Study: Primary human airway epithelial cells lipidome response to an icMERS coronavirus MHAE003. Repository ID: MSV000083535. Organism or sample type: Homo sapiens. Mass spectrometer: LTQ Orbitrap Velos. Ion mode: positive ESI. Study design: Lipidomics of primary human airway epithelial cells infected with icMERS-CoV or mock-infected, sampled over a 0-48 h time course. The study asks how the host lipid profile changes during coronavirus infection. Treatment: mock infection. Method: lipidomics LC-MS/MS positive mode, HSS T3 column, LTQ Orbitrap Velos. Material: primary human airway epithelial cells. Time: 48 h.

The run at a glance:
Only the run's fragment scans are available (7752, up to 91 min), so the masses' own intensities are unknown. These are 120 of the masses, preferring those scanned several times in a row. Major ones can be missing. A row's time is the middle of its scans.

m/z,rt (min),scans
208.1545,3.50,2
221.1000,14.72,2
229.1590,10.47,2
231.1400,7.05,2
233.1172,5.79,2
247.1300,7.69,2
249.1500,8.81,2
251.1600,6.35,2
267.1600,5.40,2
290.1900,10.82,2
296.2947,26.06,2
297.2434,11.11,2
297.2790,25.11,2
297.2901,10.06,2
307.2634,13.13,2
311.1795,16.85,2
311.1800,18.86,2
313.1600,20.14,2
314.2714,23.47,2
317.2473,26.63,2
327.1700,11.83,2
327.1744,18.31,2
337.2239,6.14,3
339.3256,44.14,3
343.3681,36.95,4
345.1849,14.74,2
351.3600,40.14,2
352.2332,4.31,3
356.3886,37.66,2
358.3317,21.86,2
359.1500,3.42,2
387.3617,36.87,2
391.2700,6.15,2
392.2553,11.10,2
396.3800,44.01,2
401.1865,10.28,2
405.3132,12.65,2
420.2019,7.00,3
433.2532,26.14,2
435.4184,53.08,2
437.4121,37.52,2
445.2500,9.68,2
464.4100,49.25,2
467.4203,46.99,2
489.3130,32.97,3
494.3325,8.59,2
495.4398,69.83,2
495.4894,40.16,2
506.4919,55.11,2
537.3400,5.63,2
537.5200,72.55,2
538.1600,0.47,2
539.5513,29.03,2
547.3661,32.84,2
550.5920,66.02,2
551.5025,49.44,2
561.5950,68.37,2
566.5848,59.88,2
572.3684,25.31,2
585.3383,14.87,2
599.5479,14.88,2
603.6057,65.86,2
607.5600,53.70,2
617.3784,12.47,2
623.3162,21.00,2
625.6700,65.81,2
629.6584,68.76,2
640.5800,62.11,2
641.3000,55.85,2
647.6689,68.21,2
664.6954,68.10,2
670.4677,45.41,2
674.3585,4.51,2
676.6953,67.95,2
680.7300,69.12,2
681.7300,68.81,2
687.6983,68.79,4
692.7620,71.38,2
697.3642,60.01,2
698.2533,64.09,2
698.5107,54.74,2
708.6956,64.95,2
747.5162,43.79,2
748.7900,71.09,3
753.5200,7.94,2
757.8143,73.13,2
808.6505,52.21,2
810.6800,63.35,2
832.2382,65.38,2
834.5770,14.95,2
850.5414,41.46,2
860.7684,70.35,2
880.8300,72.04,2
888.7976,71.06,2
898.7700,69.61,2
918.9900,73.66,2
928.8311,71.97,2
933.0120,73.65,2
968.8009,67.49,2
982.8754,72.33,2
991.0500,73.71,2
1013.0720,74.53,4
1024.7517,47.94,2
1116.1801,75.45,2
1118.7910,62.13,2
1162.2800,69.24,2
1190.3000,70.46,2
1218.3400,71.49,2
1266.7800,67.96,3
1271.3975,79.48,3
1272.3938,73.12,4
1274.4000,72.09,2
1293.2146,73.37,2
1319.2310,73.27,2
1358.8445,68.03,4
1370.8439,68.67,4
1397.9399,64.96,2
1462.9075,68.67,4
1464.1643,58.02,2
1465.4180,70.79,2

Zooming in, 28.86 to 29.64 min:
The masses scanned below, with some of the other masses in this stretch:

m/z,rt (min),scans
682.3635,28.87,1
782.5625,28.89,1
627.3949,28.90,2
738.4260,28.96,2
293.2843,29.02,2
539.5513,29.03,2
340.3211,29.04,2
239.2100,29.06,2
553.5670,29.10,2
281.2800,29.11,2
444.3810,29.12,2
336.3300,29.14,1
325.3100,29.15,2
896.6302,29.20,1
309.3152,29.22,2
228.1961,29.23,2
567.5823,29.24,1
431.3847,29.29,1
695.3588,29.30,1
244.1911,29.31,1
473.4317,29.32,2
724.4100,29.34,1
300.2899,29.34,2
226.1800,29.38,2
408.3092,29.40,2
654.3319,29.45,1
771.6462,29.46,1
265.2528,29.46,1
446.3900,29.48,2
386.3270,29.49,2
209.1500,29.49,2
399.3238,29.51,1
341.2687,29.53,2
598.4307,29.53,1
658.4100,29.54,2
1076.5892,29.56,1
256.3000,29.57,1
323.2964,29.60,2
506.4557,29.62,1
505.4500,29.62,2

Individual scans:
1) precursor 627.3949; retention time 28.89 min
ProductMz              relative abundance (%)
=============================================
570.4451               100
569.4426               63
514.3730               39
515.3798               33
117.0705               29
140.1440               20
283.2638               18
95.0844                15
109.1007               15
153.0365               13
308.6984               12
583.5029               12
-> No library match. No confident formula. Low-mass fragments fit 140.1440 C9H18N+, 117.0705 C9H9+, 109.1007 C8H13+.

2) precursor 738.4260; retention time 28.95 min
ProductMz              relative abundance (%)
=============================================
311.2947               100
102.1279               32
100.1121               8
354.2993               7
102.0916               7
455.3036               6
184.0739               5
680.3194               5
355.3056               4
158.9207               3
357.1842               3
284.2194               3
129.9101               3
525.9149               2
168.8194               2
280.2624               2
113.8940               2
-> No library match. No confident formula. Low-mass fragments fit 102.1279 C6H16N+, 102.0916 C5H12NO+, 100.1121 C6H14N+.

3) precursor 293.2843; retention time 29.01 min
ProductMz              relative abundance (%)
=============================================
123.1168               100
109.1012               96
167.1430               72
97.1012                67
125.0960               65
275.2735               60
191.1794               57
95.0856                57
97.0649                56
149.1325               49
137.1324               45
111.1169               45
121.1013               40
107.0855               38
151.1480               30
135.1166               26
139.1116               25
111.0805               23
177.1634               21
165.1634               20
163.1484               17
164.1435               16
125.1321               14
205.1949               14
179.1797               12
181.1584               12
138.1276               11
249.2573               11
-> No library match. No confident formula. Losses from the precursor: H2O to 275.2735. Low-mass fragments fit 165.1634 C12H21+, 163.1484 C12H19+, 151.1480 C11H19+, 149.1325 C11H17+, 137.1324 C10H17+, 135.1166 C10H15+, 125.1321 C9H17+, 123.1168 C9H15+, 121.1013 C9H13+, 111.1169 C8H15+, 109.1012 C8H13+, 107.0855 C8H11+, 97.1012 C7H13+, 95.0856 C7H11+.

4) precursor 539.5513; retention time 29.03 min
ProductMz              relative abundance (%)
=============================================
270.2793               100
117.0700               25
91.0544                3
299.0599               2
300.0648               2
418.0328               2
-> Best ion formula, uncertain: C34H71N2O2+.
Fragment ions: 270.2793 = C17H36NO+; 117.0700 = C9H9+

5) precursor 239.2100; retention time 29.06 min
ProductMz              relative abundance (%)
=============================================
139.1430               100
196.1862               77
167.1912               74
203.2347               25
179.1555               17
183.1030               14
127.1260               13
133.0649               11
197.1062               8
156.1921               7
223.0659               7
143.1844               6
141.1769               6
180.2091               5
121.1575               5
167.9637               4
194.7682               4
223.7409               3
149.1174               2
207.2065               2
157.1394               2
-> The ion is C14H27N2O+. This scan alone may not settle the call. Some main peaks are unassigned, so the spectrum may be mixed.

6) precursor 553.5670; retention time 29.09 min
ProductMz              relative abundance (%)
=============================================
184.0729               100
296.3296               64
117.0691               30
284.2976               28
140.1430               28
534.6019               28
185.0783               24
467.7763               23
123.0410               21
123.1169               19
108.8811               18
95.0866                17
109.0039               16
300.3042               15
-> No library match. No confident formula. Low-mass fragments fit 140.1430 C9H18N+, 123.1169 C9H15+.

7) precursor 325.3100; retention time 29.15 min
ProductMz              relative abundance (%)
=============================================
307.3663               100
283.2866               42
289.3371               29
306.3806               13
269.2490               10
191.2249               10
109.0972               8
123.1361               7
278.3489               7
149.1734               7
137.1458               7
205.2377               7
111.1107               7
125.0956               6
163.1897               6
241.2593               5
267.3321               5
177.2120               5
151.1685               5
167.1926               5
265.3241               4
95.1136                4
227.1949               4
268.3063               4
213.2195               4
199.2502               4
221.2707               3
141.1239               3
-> The ion is C21H41O2+. This scan alone may not settle the call. Some main peaks are unassigned, so the spectrum may be mixed.

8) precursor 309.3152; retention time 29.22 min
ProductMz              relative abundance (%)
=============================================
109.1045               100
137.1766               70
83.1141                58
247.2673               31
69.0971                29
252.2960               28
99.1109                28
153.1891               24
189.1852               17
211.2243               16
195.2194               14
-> The ion is C21H41O+. This scan alone may not settle the call. Some main peaks are unassigned, so the spectrum may be mixed.

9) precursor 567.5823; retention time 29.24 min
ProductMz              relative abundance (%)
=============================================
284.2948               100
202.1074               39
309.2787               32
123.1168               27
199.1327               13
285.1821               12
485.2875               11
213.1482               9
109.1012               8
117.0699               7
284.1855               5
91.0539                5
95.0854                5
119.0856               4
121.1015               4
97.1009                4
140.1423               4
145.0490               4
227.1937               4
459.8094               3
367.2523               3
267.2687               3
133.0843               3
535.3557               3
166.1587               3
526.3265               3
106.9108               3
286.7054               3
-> The ion is C36H75N2O2+.
Fragment ions: 309.2787 = C20H37O2+; 284.2948 = C18H38NO+; 123.1168 = C9H15+; 121.1015 = C9H13+; 119.0856 = C9H11+; 117.0699 = C9H9+; 109.1012 = C8H13+; 97.1009 = C7H13+; 95.0854 = C7H11+; 91.0539 = C7H7+

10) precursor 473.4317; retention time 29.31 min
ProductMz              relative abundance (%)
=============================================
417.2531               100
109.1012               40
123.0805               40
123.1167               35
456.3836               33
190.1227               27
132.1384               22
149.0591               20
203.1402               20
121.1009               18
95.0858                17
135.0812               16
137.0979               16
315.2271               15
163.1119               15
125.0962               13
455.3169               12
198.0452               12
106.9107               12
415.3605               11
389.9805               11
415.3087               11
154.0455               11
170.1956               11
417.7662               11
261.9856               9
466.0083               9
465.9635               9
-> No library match. No confident formula. Low-mass fragments fit 135.0812 C9H11O+, 132.1384 C7H18NO+, 123.1167 C9H15+, 121.1009 C9H13+, 109.1012 C8H13+, 95.0858 C7H11+.

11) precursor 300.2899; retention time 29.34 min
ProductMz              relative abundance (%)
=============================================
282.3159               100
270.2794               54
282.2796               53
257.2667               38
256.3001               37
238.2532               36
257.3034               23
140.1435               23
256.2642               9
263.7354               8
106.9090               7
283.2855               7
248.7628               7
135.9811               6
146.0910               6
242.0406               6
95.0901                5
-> Best ion formula, uncertain: C18H38NO2+.
Fragment ions: 282.2796 = C18H36NO+; 270.2794 = C17H36NO+; 256.3001 = C17H38N+; 256.2642 = C16H34NO+; 238.2532 = C16H32N+; 140.1435 = C9H18N+
Chance of each structure for C18H37NO2 [M+H]+: 2-[2-hydroxyethyl(tetradec-1-enyl)amino]ethanol, CCCCCCCCCCCCC=CN(CCO)CCO (0.14); other (0.86)

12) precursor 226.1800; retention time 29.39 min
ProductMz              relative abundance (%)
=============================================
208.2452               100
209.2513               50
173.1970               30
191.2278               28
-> The ion is C13H24NO2+. This scan alone may not settle the call. Some main peaks are unassigned, so the spectrum may be mixed.

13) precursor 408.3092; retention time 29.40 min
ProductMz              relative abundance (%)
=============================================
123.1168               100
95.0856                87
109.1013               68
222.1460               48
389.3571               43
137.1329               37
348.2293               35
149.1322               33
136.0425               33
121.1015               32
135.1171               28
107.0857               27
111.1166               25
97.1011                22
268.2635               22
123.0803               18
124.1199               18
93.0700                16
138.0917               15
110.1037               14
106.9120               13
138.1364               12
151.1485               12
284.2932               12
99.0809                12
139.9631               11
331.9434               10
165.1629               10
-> Best ion formula, uncertain: C24H42NO4+. This scan alone may not settle the call.
Fragment ions: 348.2293 = C21H32O4+•; 284.2932 = C18H38NO+; 268.2635 = C17H34NO+; 165.1629 = C12H21+; 151.1485 = C11H19+; 149.1322 = C11H17+; 138.0917 = C8H12NO+; 137.1329 = C10H17+; 135.1171 = C10H15+; 123.1168 = C9H15+; 123.0803 = C8H11O+; 121.1015 = C9H13+; 111.1166 = C8H15+; 109.1013 = C8H13+; 107.0857 = C8H11+; 99.0809 = C6H11O+; 97.1011 = C7H13+; 95.0856 = C7H11+; 93.0700 = C7H9+
Chance of each structure for C24H38O4 [M+NH4]+: Dioctyl Phthalate, CCCCCCCCOC(=O)c1ccccc1C(=O)OCCCCCCCC (0.13); other (0.87)

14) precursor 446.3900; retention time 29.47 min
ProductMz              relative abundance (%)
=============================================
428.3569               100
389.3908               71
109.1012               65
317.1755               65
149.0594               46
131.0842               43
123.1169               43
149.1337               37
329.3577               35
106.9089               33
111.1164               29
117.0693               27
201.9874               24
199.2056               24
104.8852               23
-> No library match. No confident formula. Low-mass fragments fit 123.1169 C9H15+, 117.0693 C9H9+, 111.1164 C8H15+, 109.1012 C8H13+.

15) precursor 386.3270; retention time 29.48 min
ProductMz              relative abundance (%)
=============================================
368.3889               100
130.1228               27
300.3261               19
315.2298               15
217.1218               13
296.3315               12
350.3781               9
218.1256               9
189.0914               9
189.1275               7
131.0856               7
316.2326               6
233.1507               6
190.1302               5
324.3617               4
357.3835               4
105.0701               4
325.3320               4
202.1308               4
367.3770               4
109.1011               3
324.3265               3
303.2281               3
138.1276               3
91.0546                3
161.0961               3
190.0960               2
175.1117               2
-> The ion is C22H44NO4+. This scan alone may not settle the call.

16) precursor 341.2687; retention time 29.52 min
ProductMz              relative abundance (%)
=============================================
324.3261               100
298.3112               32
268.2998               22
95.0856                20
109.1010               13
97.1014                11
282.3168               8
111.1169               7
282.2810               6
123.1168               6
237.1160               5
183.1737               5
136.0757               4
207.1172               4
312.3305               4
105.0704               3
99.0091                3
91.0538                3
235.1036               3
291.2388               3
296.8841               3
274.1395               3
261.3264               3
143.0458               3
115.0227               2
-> Best ion formula, uncertain: C20H37O4+. This ion alone may not settle the call. Some main peaks are unassigned, so the spectrum may be mixed.

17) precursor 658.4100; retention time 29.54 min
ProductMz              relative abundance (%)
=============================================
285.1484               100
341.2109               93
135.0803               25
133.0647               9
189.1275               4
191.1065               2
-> Likely formula C41H52O6 ([M+NH4]+, ion C41H56NO6+).
Fragment ions: 341.2109 = C22H29O3+; 285.1484 = C18H21O3+; 135.0803 = C9H11O+; 133.0647 = C9H9O+
Chance of each structure for C41H52O6 [M+NH4]+: CC(C)(C)c1ccc(OCC(O)COc2ccc(C(C)(C)c3ccc(OCC(O)COc4ccc(C(C)(C)C)cc4)cc3)cc2)cc1 (in silico) (0.22); other (0.78)

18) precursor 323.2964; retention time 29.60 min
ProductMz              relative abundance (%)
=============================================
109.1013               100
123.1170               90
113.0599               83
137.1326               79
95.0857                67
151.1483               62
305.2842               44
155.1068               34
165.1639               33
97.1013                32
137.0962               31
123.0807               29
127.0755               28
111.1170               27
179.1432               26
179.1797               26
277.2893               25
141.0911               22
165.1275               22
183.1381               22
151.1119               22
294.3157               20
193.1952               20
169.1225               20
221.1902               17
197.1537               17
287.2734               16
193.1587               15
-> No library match. No confident formula. Low-mass fragments fit 165.1639 C12H21+, 151.1483 C11H19+, 137.1326 C10H17+, 123.1170 C9H15+, 111.1170 C8H15+, 109.1013 C8H13+, 97.1013 C7H13+, 95.0857 C7H11+.

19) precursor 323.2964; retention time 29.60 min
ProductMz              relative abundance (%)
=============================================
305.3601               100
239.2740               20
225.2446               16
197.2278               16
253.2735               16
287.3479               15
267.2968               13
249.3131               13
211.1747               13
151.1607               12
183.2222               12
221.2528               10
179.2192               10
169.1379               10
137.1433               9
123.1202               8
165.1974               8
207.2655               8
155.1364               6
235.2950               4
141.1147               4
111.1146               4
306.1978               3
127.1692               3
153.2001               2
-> The ion is C21H39O2+. This scan alone may not settle the call. Some main peaks are unassigned, so the spectrum may be mixed.

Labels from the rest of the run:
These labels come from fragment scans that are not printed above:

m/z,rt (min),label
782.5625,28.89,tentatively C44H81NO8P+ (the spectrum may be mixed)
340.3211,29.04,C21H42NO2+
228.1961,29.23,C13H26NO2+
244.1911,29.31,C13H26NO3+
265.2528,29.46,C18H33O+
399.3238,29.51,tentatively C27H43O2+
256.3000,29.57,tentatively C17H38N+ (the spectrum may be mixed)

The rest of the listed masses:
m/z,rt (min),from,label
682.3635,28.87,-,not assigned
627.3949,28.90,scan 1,not assigned
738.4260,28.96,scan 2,not assigned
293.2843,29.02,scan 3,not assigned
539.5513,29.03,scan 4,tentatively C34H71N2O2+
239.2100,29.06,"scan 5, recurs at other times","probably C14H27N2O+ (the spectrum may be mixed) (perhaps background, or a peak's tail)"
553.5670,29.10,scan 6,not assigned
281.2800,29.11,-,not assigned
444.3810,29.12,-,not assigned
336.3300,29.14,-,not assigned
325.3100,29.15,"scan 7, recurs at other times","probably C21H41O2+ (the spectrum may be mixed) (perhaps background, or a peak's tail)"
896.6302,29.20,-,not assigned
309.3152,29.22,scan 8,probably C21H41O+ (the spectrum may be mixed)
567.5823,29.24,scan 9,C36H75N2O2+
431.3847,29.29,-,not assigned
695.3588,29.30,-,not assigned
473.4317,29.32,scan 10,not assigned
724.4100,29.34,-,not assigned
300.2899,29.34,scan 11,tentatively C18H38NO2+
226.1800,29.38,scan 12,probably C13H24NO2+ (the spectrum may be mixed)
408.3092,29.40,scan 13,tentatively C24H42NO4+
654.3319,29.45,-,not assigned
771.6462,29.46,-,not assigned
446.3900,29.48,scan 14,not assigned
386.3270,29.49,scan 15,probably C22H44NO4+
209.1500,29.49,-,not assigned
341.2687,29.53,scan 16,tentatively C20H37O4+ (the spectrum may be mixed)
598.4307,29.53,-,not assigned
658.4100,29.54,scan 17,probably C41H52O6 [M+NH4]+
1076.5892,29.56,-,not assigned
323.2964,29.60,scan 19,probably C21H39O2+ (the spectrum may be mixed)
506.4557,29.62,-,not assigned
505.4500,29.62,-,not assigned